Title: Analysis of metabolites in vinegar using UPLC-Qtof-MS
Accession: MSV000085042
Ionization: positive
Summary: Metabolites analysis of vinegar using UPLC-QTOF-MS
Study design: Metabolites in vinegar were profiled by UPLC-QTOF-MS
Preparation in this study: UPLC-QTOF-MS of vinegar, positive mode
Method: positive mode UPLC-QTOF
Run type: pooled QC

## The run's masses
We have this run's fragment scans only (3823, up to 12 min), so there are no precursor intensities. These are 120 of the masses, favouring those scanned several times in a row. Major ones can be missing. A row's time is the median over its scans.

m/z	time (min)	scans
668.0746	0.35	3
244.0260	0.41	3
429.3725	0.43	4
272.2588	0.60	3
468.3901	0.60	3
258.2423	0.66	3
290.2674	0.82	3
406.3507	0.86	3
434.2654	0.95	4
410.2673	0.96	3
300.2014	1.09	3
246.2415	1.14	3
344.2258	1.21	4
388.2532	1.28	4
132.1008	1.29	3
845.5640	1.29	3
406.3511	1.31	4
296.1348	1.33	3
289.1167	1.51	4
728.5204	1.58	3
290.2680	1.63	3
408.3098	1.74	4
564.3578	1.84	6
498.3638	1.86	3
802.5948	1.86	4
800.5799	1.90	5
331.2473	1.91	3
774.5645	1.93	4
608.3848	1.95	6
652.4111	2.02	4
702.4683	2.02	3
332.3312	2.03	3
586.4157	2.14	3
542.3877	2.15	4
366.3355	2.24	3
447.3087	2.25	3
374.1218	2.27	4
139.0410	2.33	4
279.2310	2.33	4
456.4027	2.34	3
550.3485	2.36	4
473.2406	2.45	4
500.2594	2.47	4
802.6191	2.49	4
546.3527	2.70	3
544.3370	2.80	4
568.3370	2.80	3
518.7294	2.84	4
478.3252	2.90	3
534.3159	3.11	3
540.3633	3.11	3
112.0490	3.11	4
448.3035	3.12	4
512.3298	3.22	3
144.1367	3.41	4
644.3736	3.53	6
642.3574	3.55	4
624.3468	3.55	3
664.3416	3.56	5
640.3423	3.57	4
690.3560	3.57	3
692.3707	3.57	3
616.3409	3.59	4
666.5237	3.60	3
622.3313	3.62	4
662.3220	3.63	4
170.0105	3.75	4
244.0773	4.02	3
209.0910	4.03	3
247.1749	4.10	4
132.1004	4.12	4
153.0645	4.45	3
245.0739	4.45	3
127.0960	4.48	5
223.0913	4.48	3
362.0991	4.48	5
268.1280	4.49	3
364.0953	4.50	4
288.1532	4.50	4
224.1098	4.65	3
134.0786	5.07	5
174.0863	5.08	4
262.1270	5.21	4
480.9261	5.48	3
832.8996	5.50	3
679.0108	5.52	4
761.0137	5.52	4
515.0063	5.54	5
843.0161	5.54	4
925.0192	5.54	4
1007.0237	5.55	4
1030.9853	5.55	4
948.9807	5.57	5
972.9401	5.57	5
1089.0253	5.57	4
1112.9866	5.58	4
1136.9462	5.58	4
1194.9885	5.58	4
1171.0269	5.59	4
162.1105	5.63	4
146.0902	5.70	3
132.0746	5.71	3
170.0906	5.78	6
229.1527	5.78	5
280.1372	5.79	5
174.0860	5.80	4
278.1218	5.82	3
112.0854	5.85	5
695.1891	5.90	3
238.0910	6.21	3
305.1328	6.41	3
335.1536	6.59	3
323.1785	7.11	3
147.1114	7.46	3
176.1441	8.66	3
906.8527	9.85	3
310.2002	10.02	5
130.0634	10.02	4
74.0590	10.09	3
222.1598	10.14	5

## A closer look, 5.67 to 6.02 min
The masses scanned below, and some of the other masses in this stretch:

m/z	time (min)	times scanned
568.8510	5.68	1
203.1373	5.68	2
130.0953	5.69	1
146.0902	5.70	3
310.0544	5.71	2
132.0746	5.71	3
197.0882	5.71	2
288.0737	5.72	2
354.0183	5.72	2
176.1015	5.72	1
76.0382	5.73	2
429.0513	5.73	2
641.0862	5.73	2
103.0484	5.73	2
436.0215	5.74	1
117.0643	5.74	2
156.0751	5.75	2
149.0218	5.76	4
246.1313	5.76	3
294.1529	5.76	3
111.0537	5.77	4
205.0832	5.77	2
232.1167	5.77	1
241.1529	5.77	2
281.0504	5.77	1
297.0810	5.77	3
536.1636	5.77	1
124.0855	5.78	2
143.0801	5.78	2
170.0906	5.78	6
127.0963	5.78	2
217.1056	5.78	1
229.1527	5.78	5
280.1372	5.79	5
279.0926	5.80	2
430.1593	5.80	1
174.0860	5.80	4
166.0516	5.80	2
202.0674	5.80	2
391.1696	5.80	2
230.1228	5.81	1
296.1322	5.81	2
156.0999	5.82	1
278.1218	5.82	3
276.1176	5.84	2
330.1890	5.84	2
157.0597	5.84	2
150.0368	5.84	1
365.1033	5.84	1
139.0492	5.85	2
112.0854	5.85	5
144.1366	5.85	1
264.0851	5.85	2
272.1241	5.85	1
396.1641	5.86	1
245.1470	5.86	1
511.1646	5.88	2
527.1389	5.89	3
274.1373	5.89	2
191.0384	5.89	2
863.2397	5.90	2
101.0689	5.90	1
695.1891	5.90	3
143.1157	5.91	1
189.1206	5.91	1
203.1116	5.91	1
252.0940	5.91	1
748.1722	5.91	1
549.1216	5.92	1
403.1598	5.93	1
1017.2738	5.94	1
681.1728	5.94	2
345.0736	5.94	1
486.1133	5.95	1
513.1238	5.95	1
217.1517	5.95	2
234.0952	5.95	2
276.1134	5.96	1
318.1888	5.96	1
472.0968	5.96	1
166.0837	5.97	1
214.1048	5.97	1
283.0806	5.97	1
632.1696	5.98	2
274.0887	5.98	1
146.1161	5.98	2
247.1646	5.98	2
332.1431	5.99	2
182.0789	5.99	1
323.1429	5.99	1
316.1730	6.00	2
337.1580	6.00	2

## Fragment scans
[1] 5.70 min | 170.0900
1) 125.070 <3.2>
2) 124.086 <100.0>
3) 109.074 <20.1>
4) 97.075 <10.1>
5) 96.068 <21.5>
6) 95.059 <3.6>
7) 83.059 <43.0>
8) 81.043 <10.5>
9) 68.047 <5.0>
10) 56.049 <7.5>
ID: Likely 1-Methyl-L-histidine, Cn1cnc(CC(N)C(=O)O)c1 (C7H11N3O2, [M+H]+).
Assigned peaks: 56.049 = C3H6N+ | 68.047 = C4H6N+ | 81.043 = C4H5N2+ (C3H7NO2 lost) | 83.059 = C4H7N2+ (C3H5NO2 lost) | 97.075 = C5H9N2+ (C2H3NO2 lost) | 109.074 = C6H9N2+ (CH3NO2 lost) | 124.086 = C6H10N3+ (CH2O2 lost)
Candidates for C7H11N3O2 [M+H]+, with the chance of each: 1-Methyl-L-histidine, Cn1cnc(CC(N)C(=O)O)c1 (0.74) | none of these (0.26)

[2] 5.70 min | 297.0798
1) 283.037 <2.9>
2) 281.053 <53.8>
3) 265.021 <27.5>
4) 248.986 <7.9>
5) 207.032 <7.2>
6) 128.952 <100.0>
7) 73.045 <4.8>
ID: Reads as siloxane background ion. A better scan would help confirm this.

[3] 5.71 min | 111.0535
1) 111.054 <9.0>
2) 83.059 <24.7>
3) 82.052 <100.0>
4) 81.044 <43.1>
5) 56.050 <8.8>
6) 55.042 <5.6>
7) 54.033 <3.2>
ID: Likely formula C5H6N2O ([M+H]+, ion C5H7N2O+).
Assigned peaks: 56.050 = C3H6N+ (C2HNO lost) | 81.044 = C4H5N2+ (CH2O lost) | 83.059 = C4H7N2+ (CO lost) | 111.054 = C5H7N2O+ precursor
Candidates for C5H6N2O [M+H]+, with the chance of each: Imidazole-4-acetaldehyde, O=CCc1c[nH]cn1 (0.49) | none of these (0.51)

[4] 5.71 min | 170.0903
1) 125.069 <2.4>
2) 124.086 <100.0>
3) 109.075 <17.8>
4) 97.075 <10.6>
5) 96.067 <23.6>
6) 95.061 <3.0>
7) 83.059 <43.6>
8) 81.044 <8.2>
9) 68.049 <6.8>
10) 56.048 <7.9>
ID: Likely 1-Methyl-L-histidine, Cn1cnc(CC(N)C(=O)O)c1 (C7H11N3O2, [M+H]+). Class: Carboxylic acids and derivatives.
Assigned peaks: 56.048 = C3H6N+ | 68.049 = C4H6N+ | 81.044 = C4H5N2+ (C3H7NO2 lost) | 83.059 = C4H7N2+ (C3H5NO2 lost) | 97.075 = C5H9N2+ (C2H3NO2 lost) | 109.075 = C6H9N2+ (CH3NO2 lost) | 124.086 = C6H10N3+ (CH2O2 lost)
Candidates for C7H11N3O2 [M+H]+, with the chance of each: 1-Methyl-L-histidine, Cn1cnc(CC(N)C(=O)O)c1 (0.74) | none of these (0.26)

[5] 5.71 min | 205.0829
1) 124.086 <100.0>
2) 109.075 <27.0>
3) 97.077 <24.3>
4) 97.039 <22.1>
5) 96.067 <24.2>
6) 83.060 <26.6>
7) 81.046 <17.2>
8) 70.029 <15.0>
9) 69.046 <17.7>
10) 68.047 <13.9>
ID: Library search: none. Formula: undetermined. Small ions: 97.077 C5H9N2+, 81.046 C4H5N2+, 70.029 C3H4NO+, 69.046 C3H5N2+.

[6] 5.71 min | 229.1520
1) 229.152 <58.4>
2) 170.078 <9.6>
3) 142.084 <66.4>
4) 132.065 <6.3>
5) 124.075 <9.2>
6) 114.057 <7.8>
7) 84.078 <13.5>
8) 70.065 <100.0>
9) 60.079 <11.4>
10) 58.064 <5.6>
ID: Composition C11H21N2O3+; not identified further.
Assigned peaks: 58.064 = C3H8N+ | 60.079 = C3H10N+ | 70.065 = C4H8N+ | 84.078 = C5H10N+ | 124.075 = C7H10NO+ | 132.065 = C5H10NO3+ (C6H11N lost) | 142.084 = C7H12NO2+ (C4H9NO lost) | 229.152 = C11H21N2O3+ precursor

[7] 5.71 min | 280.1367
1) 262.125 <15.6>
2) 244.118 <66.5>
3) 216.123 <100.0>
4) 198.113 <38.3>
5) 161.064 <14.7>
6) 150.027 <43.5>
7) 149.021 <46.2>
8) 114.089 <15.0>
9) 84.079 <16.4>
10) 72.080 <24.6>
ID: Likely formula C11H21NO7 ([M+H]+, ion C11H22NO7+).
Assigned peaks: 72.080 = C4H10N+ | 84.079 = C5H10N+ | 114.089 = C6H12NO+ | 149.021 = C8H5O3+ | 198.113 = C10H16NO3+ | 216.123 = C10H18NO4+ (CH2O2 + H2O lost) | 244.118 = C11H18NO5+ (2 H2O lost) | 262.125 = C11H20NO6+ (H2O lost)

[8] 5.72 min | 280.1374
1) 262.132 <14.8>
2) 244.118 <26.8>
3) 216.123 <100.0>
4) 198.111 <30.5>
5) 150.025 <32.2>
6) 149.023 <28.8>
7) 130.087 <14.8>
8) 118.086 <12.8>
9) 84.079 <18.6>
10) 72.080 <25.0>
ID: Likely formula C11H21NO7 ([M+H]+, ion C11H22NO7+).
Assigned peaks: 72.080 = C4H10N+ | 84.079 = C5H10N+ | 118.086 = C5H12NO2+ | 130.087 = C6H12NO2+ | 149.023 = C8H5O3+ | 198.111 = C10H16NO3+ | 216.123 = C10H18NO4+ (CH2O2 + H2O lost) | 244.118 = C11H18NO5+ (2 H2O lost)
Candidates for C11H21NO7 [M+H]+, with the chance of each: CC(C)C(NCC(=O)C(O)C(O)C(O)CO)C(=O)O (0.22) | N-(1-Deoxy-1-fructosyl)valine, CC(C)C(NCC1(O)OC(CO)C(O)C1O)C(=O)O (0.20) | N-(1-deoxy-fructopyranos-1-yl)-valine betaine, CC(C)C(NCC1(O)OCC(O)C(O)C1O)C(=O)O (0.19) | CC(C)C(NC(C=O)C(O)C(O)C(O)CO)C(=O)O (0.08) | none of these (0.31)

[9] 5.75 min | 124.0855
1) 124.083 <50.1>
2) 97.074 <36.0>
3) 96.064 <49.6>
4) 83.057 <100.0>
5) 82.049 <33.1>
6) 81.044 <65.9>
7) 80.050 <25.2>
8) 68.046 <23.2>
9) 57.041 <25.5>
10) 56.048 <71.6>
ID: Best ion formula, uncertain: C6H10N3+. A better scan would help confirm this.
Assigned peaks: 56.048 = C3H6N+ (C3H4N2 lost) | 80.050 = C5H6N+ (CH4N2 lost) | 81.044 = C4H5N2+ (C2H5N lost) | 97.074 = C5H9N2+ (HCN lost)

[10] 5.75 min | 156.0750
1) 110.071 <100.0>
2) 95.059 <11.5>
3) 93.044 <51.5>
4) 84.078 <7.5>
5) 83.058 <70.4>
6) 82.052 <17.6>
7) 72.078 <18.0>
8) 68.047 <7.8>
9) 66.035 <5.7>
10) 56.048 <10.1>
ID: [M+H]+, C6H9N3O2, NC(Cc1c[nH]cn1)C(=O)O, histidine [level 2] Stereochemistry is not determined.
Assigned peaks: 56.048 = C3H6N+ | 83.058 = C4H7N2+ (C2H3NO2 lost) | 93.044 = C5H5N2+ (CH5NO2 lost) | 95.059 = C5H7N2+ (CH3NO2 lost) | 110.071 = C5H8N3+ histidine immonium

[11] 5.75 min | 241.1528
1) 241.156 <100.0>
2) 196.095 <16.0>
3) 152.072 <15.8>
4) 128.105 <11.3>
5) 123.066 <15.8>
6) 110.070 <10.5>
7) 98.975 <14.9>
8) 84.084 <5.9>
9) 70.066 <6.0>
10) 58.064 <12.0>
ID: Best ion formula, uncertain: C12H21N2O3+. The call may need more than this one scan.
Assigned peaks: 58.064 = C3H8N+ | 70.066 = C4H8N+ | 128.105 = C7H14NO+ | 196.095 = C10H14NO3+ (C2H7N lost)

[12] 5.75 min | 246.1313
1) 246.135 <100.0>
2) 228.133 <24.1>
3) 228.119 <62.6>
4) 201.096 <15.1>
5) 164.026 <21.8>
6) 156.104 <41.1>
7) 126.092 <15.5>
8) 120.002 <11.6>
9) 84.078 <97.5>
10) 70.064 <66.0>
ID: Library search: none. Formula: undetermined. Mass differences fit C6H10O5 to 84.078. Small ions: 70.064 C4H8N+. Possible markers: 70.064 (proline immonium).

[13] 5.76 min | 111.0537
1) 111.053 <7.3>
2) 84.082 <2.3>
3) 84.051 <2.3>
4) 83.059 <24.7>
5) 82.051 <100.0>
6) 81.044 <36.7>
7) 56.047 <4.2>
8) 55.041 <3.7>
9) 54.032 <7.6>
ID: Likely formula C5H6N2O ([M+H]+, ion C5H7N2O+). Class: Azoles.
Assigned peaks: 54.032 = C3H4N+ (C2H3NO lost) | 56.047 = C3H6N+ (C2HNO lost) | 81.044 = C4H5N2+ (CH2O lost) | 83.059 = C4H7N2+ (CO lost) | 111.053 = C5H7N2O+ precursor
Candidates for C5H6N2O [M+H]+, with the chance of each: Imidazole-4-acetaldehyde, O=CCc1c[nH]cn1 (0.49) | none of these (0.51)

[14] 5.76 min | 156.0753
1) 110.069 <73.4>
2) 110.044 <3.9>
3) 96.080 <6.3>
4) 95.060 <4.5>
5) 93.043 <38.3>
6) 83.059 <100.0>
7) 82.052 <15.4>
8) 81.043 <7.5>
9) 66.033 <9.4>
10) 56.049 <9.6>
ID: Neutral formula C6H9N3O2 ([M+H]+); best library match histidine, SMILES NC(Cc1c[nH]cn1)C(=O)O.
Assigned peaks: 56.049 = C3H6N+ | 66.033 = C4H4N+ (C2H6N2O2 lost) | 81.043 = C4H5N2+ (C2H5NO2 lost) | 83.059 = C4H7N2+ (C2H3NO2 lost) | 93.043 = C5H5N2+ (CH5NO2 lost) | 95.060 = C5H7N2+ (CH3NO2 lost) | 110.069 = C5H8N3+ histidine immonium

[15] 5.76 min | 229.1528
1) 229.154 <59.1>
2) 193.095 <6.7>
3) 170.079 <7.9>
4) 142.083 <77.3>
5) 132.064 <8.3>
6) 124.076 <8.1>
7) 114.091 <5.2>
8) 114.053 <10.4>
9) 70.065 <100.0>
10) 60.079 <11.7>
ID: Composition C11H21N2O3+; not identified further.
Assigned peaks: 60.079 = C3H10N+ | 70.065 = C4H8N+ | 114.053 = C5H8NO2+ | 114.091 = C6H12NO+ | 124.076 = C7H10NO+ | 132.064 = C5H10NO3+ (C6H11N lost) | 170.079 = C8H12NO3+ (C3H9N lost) | 229.154 = C11H21N2O3+ precursor

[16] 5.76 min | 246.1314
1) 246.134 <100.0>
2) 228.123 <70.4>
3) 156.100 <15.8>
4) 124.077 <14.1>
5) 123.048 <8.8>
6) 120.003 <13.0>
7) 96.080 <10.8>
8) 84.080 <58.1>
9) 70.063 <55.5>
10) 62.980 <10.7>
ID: Level 4: C11H20NO5+.
Assigned peaks: 70.063 = C4H8N+ | 84.080 = C5H10N+ | 96.080 = C6H10N+ | 156.100 = C8H14NO2+ (C3H6O3 lost) | 228.123 = C11H18NO4+ (H2O lost) | 246.134 = C11H20NO5+ precursor

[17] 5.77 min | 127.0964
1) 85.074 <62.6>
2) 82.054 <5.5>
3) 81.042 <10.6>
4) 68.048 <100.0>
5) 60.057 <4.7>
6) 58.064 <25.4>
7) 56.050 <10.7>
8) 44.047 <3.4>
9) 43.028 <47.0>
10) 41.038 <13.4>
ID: Likely formula C5H10N4 ([M+H]+, ion C5H11N4+).
Assigned peaks: 41.038 = C3H5+ (C2H6N4 lost) | 56.050 = C3H6N+ (C2H5N3 lost) | 58.064 = C3H8N+ (C2H3N3 lost) | 68.048 = C4H6N+ (CH5N3 lost) | 85.074 = C4H9N2+ (CH2N2 lost)
Candidates for C5H10N4 [M+H]+, with the chance of each: 2-(3-cyanopropyl)guanidine, N#CCCCN=C(N)N (0.31) | CC1CC=NN1C(=N)N (in silico) (0.03) | none of these (0.66)

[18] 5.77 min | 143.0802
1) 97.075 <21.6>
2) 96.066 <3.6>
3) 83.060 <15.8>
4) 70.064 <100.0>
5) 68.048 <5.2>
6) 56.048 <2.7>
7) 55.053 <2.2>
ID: Likely formula C6H10N2O2 ([M+H]+, ion C6H11N2O2+).
Assigned peaks: 68.048 = C4H6N+ (C2H5NO2 lost) | 70.064 = C4H8N+ (C2H3NO2 lost) | 83.060 = C4H7N2+ (C2H4O2 lost) | 97.075 = C5H9N2+ (CH2O2 lost)
Candidates for C6H10N2O2 [M+H]+, with the chance of each: N=CN1CCCC1C(=O)O (in silico) (0.14) | 4,5,6,7-tetrahydro-1H-1,3-diazepine-7-carboxylic acid, O=C(O)C1CCCN=CN1 (0.04) | 1-methyl-5,6-dihydro-4H-pyrimidine-4-carboxylic acid, CN1C=NC(C(=O)O)CC1 (0.03) | none of these (0.79)

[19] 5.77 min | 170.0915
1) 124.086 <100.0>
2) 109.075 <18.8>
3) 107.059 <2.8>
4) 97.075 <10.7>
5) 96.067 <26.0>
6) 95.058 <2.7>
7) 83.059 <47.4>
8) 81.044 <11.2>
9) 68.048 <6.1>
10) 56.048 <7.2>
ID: Likely 1-Methyl-L-histidine, Cn1cnc(CC(N)C(=O)O)c1 (C7H11N3O2, [M+H]+). Class: Carboxylic acids and derivatives.
Assigned peaks: 56.048 = C3H6N+ | 68.048 = C4H6N+ | 81.044 = C4H5N2+ (C3H7NO2 lost) | 83.059 = C4H7N2+ (C3H5NO2 lost) | 97.075 = C5H9N2+ (C2H3NO2 lost) | 109.075 = C6H9N2+ (CH3NO2 lost) | 124.086 = C6H10N3+ (CH2O2 lost)
Candidates for C7H11N3O2 [M+H]+, with the chance of each: 1-Methyl-L-histidine, Cn1cnc(CC(N)C(=O)O)c1 (0.74) | none of these (0.26)

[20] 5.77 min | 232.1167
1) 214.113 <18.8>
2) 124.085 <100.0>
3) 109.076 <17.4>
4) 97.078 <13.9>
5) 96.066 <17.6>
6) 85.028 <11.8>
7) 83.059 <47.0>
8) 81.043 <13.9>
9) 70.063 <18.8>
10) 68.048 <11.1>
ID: Best ion formula, uncertain: C10H18NO5+. The call may need more than this one scan. Much of the strong signal is not assigned to this ion.

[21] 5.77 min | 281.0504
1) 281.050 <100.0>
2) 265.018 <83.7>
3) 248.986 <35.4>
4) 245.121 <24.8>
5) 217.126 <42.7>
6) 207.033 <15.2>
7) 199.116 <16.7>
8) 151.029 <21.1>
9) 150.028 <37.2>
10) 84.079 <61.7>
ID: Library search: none. Formula: undetermined. Small ions: 84.079 C5H10N+. Possible markers: 84.079 (lysine or pipecolate immonium).

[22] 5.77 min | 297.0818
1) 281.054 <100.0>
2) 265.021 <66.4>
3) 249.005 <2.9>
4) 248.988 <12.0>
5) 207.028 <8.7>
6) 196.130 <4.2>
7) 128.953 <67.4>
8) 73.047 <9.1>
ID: Reads as siloxane background ion.

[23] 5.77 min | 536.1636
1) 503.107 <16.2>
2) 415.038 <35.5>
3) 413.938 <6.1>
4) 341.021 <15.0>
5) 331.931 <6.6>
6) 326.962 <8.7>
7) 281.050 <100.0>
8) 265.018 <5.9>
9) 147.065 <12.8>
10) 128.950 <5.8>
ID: Reads as siloxane background ion.

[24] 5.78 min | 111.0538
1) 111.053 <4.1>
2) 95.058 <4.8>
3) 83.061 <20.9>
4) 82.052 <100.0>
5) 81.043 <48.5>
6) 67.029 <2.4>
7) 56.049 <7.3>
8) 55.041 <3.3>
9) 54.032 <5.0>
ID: Likely formula C5H6N2O ([M+H]+, ion C5H7N2O+). Class: Azoles.
Assigned peaks: 54.032 = C3H4N+ (C2H3NO lost) | 56.049 = C3H6N+ (C2HNO lost) | 81.043 = C4H5N2+ (CH2O lost) | 83.061 = C4H7N2+ (CO lost) | 111.053 = C5H7N2O+ precursor
Candidates for C5H6N2O [M+H]+, with the chance of each: Imidazole-4-acetaldehyde, O=CCc1c[nH]cn1 (0.49) | none of these (0.51)

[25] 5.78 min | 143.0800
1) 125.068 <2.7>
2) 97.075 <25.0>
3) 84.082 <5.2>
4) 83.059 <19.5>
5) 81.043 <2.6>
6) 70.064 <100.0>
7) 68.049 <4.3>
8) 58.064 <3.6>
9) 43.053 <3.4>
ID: Likely formula C6H10N2O2 ([M+H]+, ion C6H11N2O2+). Class: Carboxylic acids and derivatives.
Assigned peaks: 68.049 = C4H6N+ (C2H5NO2 lost) | 70.064 = C4H8N+ (C2H3NO2 lost) | 83.059 = C4H7N2+ (C2H4O2 lost) | 84.082 = C5H10N+ (CHNO2 lost) | 97.075 = C5H9N2+ (CH2O2 lost)
Candidates for C6H10N2O2 [M+H]+, with the chance of each: N=CN1CCCC1C(=O)O (in silico) (0.14) | 4,5,6,7-tetrahydro-1H-1,3-diazepine-7-carboxylic acid, O=C(O)C1CCCN=CN1 (0.04) | 1-methyl-5,6-dihydro-4H-pyrimidine-4-carboxylic acid, CN1C=NC(C(=O)O)CC1 (0.03) | none of these (0.79)

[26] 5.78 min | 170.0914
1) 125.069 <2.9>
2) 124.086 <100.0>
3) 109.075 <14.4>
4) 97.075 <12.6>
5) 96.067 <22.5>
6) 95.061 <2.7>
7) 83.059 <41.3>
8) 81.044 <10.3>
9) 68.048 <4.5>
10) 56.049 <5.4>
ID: Likely 1-Methyl-L-histidine, Cn1cnc(CC(N)C(=O)O)c1 (C7H11N3O2, [M+H]+).
Assigned peaks: 56.049 = C3H6N+ | 68.048 = C4H6N+ | 81.044 = C4H5N2+ (C3H7NO2 lost) | 83.059 = C4H7N2+ (C3H5NO2 lost) | 97.075 = C5H9N2+ (C2H3NO2 lost) | 109.075 = C6H9N2+ (CH3NO2 lost) | 124.086 = C6H10N3+ (CH2O2 lost)
Candidates for C7H11N3O2 [M+H]+, with the chance of each: 1-Methyl-L-histidine, Cn1cnc(CC(N)C(=O)O)c1 (0.74) | none of these (0.26)

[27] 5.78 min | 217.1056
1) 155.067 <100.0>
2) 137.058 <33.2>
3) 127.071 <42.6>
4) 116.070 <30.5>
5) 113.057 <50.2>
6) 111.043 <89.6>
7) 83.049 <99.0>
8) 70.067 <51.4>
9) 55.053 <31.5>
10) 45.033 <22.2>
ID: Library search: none. Formula: undetermined. Mass differences fit C6H10O5 to 55.053. Small ions: 70.067 C4H8N+, 55.053 C4H7+, 45.033 C2H5O+. Possible markers: 70.067 (proline immonium).

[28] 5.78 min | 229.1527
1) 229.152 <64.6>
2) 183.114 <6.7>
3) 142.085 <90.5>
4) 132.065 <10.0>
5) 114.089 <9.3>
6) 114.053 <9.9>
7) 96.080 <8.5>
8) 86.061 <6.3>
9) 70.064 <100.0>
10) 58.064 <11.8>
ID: Composition C11H21N2O3+; not identified further.
Assigned peaks: 58.064 = C3H8N+ | 70.064 = C4H8N+ | 86.061 = C4H8NO+ | 96.080 = C6H10N+ | 114.053 = C5H8NO2+ | 114.089 = C6H12NO+ | 132.065 = C5H10NO3+ (C6H11N lost) | 142.085 = C7H12NO2+ (C4H9NO lost) | 229.152 = C11H21N2O3+ precursor

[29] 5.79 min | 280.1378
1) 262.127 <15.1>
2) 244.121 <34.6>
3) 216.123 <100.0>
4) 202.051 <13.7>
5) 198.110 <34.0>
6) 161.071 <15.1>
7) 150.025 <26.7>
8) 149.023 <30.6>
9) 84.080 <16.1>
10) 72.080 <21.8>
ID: Likely formula C11H21NO7 ([M+H]+, ion C11H22NO7+).
Assigned peaks: 72.080 = C4H10N+ | 84.080 = C5H10N+ | 149.023 = C8H5O3+ | 198.110 = C10H16NO3+ | 216.123 = C10H18NO4+ (CH2O2 + H2O lost) | 262.127 = C11H20NO6+ (H2O lost)
Candidates for C11H21NO7 [M+H]+, with the chance of each: CC(C)C(NCC(=O)C(O)C(O)C(O)CO)C(=O)O (0.22) | N-(1-Deoxy-1-fructosyl)valine, CC(C)C(NCC1(O)OC(CO)C(O)C1O)C(=O)O (0.20) | N-(1-deoxy-fructopyranos-1-yl)-valine betaine, CC(C)C(NCC1(O)OCC(O)C(O)C1O)C(=O)O (0.19) | CC(C)C(NC(C=O)C(O)C(O)C(O)CO)C(=O)O (0.08) | none of these (0.31)

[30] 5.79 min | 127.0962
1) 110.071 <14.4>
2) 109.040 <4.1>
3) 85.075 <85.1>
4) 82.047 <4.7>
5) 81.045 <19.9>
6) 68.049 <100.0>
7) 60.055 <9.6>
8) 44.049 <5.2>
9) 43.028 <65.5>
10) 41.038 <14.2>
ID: Likely formula C5H10N4 ([M+H]+, ion C5H11N4+).
Assigned peaks: 41.038 = C3H5+ (C2H6N4 lost) | 44.049 = C2H6N+ (C3H5N3 lost) | 68.049 = C4H6N+ (CH5N3 lost) | 81.045 = C4H5N2+ (CH6N2 lost) | 85.075 = C4H9N2+ (CH2N2 lost) | 110.071 = C5H8N3+ (NH3 lost)
Candidates for C5H10N4 [M+H]+, with the chance of each: 2-(3-cyanopropyl)guanidine, N#CCCCN=C(N)N (0.31) | CC1CC=NN1C(=N)N (in silico) (0.03) | none of these (0.66)

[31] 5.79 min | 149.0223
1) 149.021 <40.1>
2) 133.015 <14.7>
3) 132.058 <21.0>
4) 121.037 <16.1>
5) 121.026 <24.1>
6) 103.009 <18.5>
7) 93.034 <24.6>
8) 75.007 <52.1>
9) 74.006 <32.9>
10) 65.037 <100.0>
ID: Composition C8H5O3+; not identified further. May be an in-source fragment.
Assigned peaks: 65.037 = C5H5+ (C3O3 lost) | 93.034 = C6H5O+ (C2O2 lost) | 121.026 = C7H5O2+ (CO lost) | 149.021 = C8H5O3+ precursor

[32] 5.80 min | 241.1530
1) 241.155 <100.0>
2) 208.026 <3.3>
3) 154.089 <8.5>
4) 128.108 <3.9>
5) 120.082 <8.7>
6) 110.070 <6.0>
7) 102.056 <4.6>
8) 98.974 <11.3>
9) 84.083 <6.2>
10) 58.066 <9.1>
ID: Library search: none. Formula: undetermined. Small ions: 102.056 C4H8NO2+, 58.066 C3H8N+.

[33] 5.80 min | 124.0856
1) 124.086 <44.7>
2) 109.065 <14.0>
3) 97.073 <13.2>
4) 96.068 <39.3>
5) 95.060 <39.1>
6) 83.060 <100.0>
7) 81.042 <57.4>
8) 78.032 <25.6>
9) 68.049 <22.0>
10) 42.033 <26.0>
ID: Best ion formula, uncertain: C6H10N3+. May be an in-source fragment.
Assigned peaks: 42.033 = C2H4N+ (C4H6N2 lost) | 68.049 = C4H6N+ (C2H4N2 lost) | 78.032 = C5H4N+ (CH6N2 lost) | 83.060 = C4H7N2+ (C2H3N lost) | 95.060 = C5H7N2+ (CH3N lost) | 124.086 = C6H10N3+ precursor

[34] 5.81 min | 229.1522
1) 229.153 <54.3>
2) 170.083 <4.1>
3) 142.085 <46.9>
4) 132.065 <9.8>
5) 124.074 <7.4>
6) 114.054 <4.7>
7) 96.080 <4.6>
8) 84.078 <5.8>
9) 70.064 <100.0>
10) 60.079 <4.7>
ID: Composition C11H21N2O3+; not identified further.
Assigned peaks: 60.079 = C3H10N+ | 70.064 = C4H8N+ | 96.080 = C6H10N+ | 114.054 = C5H8NO2+ | 124.074 = C7H10NO+ | 132.065 = C5H10NO3+ (C6H11N lost) | 142.085 = C7H12NO2+ (C4H9NO lost) | 229.153 = C11H21N2O3+ precursor

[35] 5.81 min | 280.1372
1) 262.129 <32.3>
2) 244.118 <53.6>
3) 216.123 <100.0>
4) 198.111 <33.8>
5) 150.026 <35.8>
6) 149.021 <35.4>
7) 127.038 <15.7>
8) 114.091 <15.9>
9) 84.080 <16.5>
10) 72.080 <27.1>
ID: Likely formula C11H21NO7 ([M+H]+, ion C11H22NO7+). Class: Carboxylic acids and derivatives.
Assigned peaks: 72.080 = C4H10N+ | 84.080 = C5H10N+ | 114.091 = C6H12NO+ | 127.038 = C6H7O3+ | 149.021 = C8H5O3+ | 198.111 = C10H16NO3+ | 216.123 = C10H18NO4+ (CH2O2 + H2O lost) | 244.118 = C11H18NO5+ (2 H2O lost) | 262.129 = C11H20NO6+ (H2O lost)
Candidates for C11H21NO7 [M+H]+, with the chance of each: CC(C)C(NCC(=O)C(O)C(O)C(O)CO)C(=O)O (0.22) | N-(1-Deoxy-1-fructosyl)valine, CC(C)C(NCC1(O)OC(CO)C(O)C1O)C(=O)O (0.20) | N-(1-deoxy-fructopyranos-1-yl)-valine betaine, CC(C)C(NCC1(O)OCC(O)C(O)C1O)C(=O)O (0.19) | CC(C)C(NC(C=O)C(O)C(O)C(O)CO)C(=O)O (0.08) | none of these (0.31)

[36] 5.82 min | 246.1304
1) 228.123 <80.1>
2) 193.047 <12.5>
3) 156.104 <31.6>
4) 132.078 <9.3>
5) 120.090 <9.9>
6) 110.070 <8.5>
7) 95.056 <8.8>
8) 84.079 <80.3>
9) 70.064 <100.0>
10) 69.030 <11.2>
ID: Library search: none. Formula candidates: C11H20NO5+ 0.88. If right, neutral C11H19NO5, [M+H]+. If C11H20NO5+: fragment formulas: 228.123 C11H18NO4+, 84.079 C5H10N+, 70.064 C4H8N+. Mass differences fit C6H10O5 to 84.079.

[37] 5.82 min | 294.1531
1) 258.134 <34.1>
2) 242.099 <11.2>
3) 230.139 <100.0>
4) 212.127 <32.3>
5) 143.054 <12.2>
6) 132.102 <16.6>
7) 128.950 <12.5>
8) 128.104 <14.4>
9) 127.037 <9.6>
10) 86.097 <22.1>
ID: Likely formula C12H23NO7 ([M+H]+, ion C12H24NO7+).
Assigned peaks: 86.097 = C5H12N+ | 127.037 = C6H7O3+ | 128.104 = C7H14NO+ | 132.102 = C6H14NO2+ | 212.127 = C11H18NO3+ | 230.139 = C11H20NO4+ (CH2O2 + H2O lost) | 242.099 = C11H16NO5+ | 258.134 = C12H20NO5+ (2 H2O lost)
Candidates for C12H23NO7 [M+H]+, with the chance of each: CC(C)CC(NCC(=O)C(O)C(O)C(O)CO)C(=O)O (0.06) | CC(C)(C)C(N)C(=O)OCC(=O)C(O)C(O)C(O)CO (0.03) | 2-[(2,3,4,5-tetrahydroxyoxan-2-yl)methylamino]hexanoic acid, CCCCC(NCC1(O)OCC(O)C(O)C1O)C(=O)O (0.03) | none of these (0.88)

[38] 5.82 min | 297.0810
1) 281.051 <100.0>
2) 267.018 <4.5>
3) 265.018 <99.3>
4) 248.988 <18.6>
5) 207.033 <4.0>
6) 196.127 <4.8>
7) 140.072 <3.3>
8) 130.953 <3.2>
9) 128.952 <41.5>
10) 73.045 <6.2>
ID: Reads as siloxane background ion.

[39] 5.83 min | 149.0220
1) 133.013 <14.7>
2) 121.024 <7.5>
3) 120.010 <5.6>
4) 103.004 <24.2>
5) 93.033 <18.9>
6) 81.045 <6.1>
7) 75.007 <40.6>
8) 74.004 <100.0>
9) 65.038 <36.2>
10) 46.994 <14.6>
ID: Best ion formula, uncertain: C8H5O3+. Much of the strong signal is not assigned to this ion.

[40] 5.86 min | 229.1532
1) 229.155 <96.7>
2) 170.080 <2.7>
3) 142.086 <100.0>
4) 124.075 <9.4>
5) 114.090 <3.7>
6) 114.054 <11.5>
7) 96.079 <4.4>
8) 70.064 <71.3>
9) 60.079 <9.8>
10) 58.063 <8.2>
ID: [M]+ of C11H21N2O3; a weak lead is Tmap, CC(C(=O)N1CCCC1C(=O)[O-])[N+](C)(C)C or something close to it.
Assigned peaks: 58.063 = C3H8N+ | 60.079 = C3H10N+ | 70.064 = C4H8N+ | 96.079 = C6H10N+ | 114.054 = C5H8NO2+ | 124.075 = C7H10NO+ | 142.086 = C7H12NO2+ (C4H9NO lost) | 229.155 = C11H21N2O3+ precursor
Candidates for C11H20N2O3 [M]+, with the chance of each: Tmap, CC(C(=O)N1CCCC1C(=O)[O-])[N+](C)(C)C (0.41) | none of these (0.59)

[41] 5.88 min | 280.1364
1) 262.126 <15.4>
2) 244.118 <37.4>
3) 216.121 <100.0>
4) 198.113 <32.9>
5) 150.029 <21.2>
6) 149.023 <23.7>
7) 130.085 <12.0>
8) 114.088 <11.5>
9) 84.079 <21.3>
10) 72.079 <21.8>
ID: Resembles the [M+H]+ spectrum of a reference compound (CC(C)(C)C(N)C(=O)OCC(=O)C(O)C(O)C(O)CO, m/z 294.1547); the precursor differs by -CH2. 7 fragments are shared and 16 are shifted. Ion C11H22NO7+, neutral C11H21NO7. The link is tentative.
Assigned peaks: 72.079 = C4H10N+ | 84.079 = C5H10N+ | 130.085 = C6H12NO2+ | 198.113 = C10H16NO3+ | 216.121 = C10H18NO4+ (CH2O2 + H2O lost) | 244.118 = C11H18NO5+ (2 H2O lost) | 262.126 = C11H20NO6+ (H2O lost)

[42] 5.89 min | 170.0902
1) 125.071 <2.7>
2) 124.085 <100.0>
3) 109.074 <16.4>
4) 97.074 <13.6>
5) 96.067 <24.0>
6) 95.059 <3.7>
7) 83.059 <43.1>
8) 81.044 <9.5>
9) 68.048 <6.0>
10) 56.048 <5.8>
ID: Likely 1-Methyl-L-histidine, Cn1cnc(CC(N)C(=O)O)c1 (C7H11N3O2, [M+H]+).
Assigned peaks: 56.048 = C3H6N+ | 68.048 = C4H6N+ | 81.044 = C4H5N2+ (C3H7NO2 lost) | 83.059 = C4H7N2+ (C3H5NO2 lost) | 97.074 = C5H9N2+ (C2H3NO2 lost) | 109.074 = C6H9N2+ (CH3NO2 lost) | 124.085 = C6H10N3+ (CH2O2 lost)
Candidates for C7H11N3O2 [M+H]+, with the chance of each: 1-Methyl-L-histidine, Cn1cnc(CC(N)C(=O)O)c1 (0.74) | none of these (0.26)

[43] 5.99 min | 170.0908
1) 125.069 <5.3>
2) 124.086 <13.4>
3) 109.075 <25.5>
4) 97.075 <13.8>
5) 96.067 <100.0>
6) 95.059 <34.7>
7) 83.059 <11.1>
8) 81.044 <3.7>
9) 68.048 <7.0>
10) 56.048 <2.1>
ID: [M+H]+, C7H11N3O2, Cn1cncc1CC(N)C(=O)O, 3-methylhistidine [level 2] The isomer 1-Methyl-L-histidine (Cn1cnc(CC(N)C(=O)O)c1) fits about as well.
Assigned peaks: 56.048 = C3H6N+ | 68.048 = C4H6N+ | 81.044 = C4H5N2+ (C3H7NO2 lost) | 83.059 = C4H7N2+ (C3H5NO2 lost) | 95.059 = C5H7N2+ (C2H5NO2 lost) | 97.075 = C5H9N2+ (C2H3NO2 lost) | 109.075 = C6H9N2+ (CH3NO2 lost) | 125.069 = C6H9N2O+ (CH3NO lost)

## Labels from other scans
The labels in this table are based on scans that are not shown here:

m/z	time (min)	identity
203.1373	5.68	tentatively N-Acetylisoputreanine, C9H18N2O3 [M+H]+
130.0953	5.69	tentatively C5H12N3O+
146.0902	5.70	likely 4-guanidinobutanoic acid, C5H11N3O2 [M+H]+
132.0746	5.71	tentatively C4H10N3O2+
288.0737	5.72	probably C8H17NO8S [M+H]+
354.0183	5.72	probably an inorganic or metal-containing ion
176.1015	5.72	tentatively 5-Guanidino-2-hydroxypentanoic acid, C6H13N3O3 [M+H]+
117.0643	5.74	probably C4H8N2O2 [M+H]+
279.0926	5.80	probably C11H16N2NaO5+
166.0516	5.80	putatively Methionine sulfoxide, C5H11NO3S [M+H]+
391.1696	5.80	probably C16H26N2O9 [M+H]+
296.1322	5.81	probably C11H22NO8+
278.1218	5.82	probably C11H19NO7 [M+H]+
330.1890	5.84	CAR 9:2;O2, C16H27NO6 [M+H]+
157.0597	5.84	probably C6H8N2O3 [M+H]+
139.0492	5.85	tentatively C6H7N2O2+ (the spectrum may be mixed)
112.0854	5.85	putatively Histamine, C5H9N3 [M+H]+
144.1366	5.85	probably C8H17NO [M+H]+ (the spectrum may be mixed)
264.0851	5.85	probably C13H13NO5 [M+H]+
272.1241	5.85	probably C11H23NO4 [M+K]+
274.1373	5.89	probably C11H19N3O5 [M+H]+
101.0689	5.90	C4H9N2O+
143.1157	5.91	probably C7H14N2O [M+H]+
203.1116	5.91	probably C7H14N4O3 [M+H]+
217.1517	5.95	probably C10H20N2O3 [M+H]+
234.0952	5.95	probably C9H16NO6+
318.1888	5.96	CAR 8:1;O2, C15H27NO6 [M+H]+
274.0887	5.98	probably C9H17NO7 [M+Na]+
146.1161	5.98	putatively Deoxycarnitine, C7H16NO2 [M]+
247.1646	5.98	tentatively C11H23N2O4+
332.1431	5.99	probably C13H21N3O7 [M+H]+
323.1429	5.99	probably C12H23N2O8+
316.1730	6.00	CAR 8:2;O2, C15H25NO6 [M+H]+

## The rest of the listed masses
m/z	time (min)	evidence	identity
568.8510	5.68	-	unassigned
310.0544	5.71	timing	probably [M+Na]+ of the molecule that gives 288.0737 (C8H17NO8S)
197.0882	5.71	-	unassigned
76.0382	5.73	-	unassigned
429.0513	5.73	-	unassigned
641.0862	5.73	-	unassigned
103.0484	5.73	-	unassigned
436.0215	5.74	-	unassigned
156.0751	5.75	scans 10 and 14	putatively histidine, C6H9N3O2 [M+H]+
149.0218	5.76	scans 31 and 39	C8H5O3+
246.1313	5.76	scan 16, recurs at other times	C11H20NO5+ (perhaps background, or a peak's tail)
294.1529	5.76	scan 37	probably C12H23NO7 [M+H]+
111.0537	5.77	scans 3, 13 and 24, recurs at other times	probably C5H6N2O [M+H]+ (perhaps background, or a peak's tail)
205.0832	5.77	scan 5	unassigned
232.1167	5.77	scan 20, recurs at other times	tentatively C10H18NO5+ (the spectrum may be mixed) (perhaps background, or a peak's tail)
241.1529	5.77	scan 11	tentatively C12H21N2O3+
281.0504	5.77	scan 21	unassigned
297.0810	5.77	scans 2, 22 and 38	probably a siloxane background ion
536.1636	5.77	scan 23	probably a siloxane background ion
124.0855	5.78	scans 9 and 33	tentatively C6H10N3+
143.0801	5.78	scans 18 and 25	probably C6H10N2O2 [M+H]+
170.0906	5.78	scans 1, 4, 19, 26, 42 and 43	likely 1-Methyl-L-histidine, C7H11N3O2 [M+H]+
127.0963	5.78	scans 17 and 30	probably C5H10N4 [M+H]+
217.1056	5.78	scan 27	unassigned
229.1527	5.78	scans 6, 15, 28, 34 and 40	tentatively Tmap or an isomer, C11H21N2O3 [M]+
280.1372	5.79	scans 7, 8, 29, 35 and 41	probably C11H21NO7 [M+H]+
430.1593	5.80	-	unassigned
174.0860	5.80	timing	probably [M+NH4]+ of the molecule that gives 157.0597 (C6H8N2O3)
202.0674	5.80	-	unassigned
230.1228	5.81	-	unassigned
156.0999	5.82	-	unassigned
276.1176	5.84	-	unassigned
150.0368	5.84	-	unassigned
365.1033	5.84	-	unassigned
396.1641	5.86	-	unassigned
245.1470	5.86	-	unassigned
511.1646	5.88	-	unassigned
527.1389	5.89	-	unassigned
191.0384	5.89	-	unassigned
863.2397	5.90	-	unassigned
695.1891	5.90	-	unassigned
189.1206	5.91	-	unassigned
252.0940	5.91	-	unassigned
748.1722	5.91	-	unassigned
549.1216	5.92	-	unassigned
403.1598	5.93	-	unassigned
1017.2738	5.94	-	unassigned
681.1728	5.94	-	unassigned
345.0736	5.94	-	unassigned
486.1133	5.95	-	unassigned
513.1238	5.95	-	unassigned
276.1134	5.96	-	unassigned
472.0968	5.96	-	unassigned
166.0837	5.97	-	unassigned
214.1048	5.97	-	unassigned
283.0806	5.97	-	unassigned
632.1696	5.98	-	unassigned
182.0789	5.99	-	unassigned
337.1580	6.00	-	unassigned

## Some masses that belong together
- At 5.72 min, 2 masses probably come from one molecule, C8H17NO8S: 288.0737 [M+H]+ and 310.0544 [M+Na]+.
- At 5.84 min, 2 masses probably come from one molecule, C6H8N2O3: 157.0597 [M+H]+ and 174.0860 [M+NH4]+.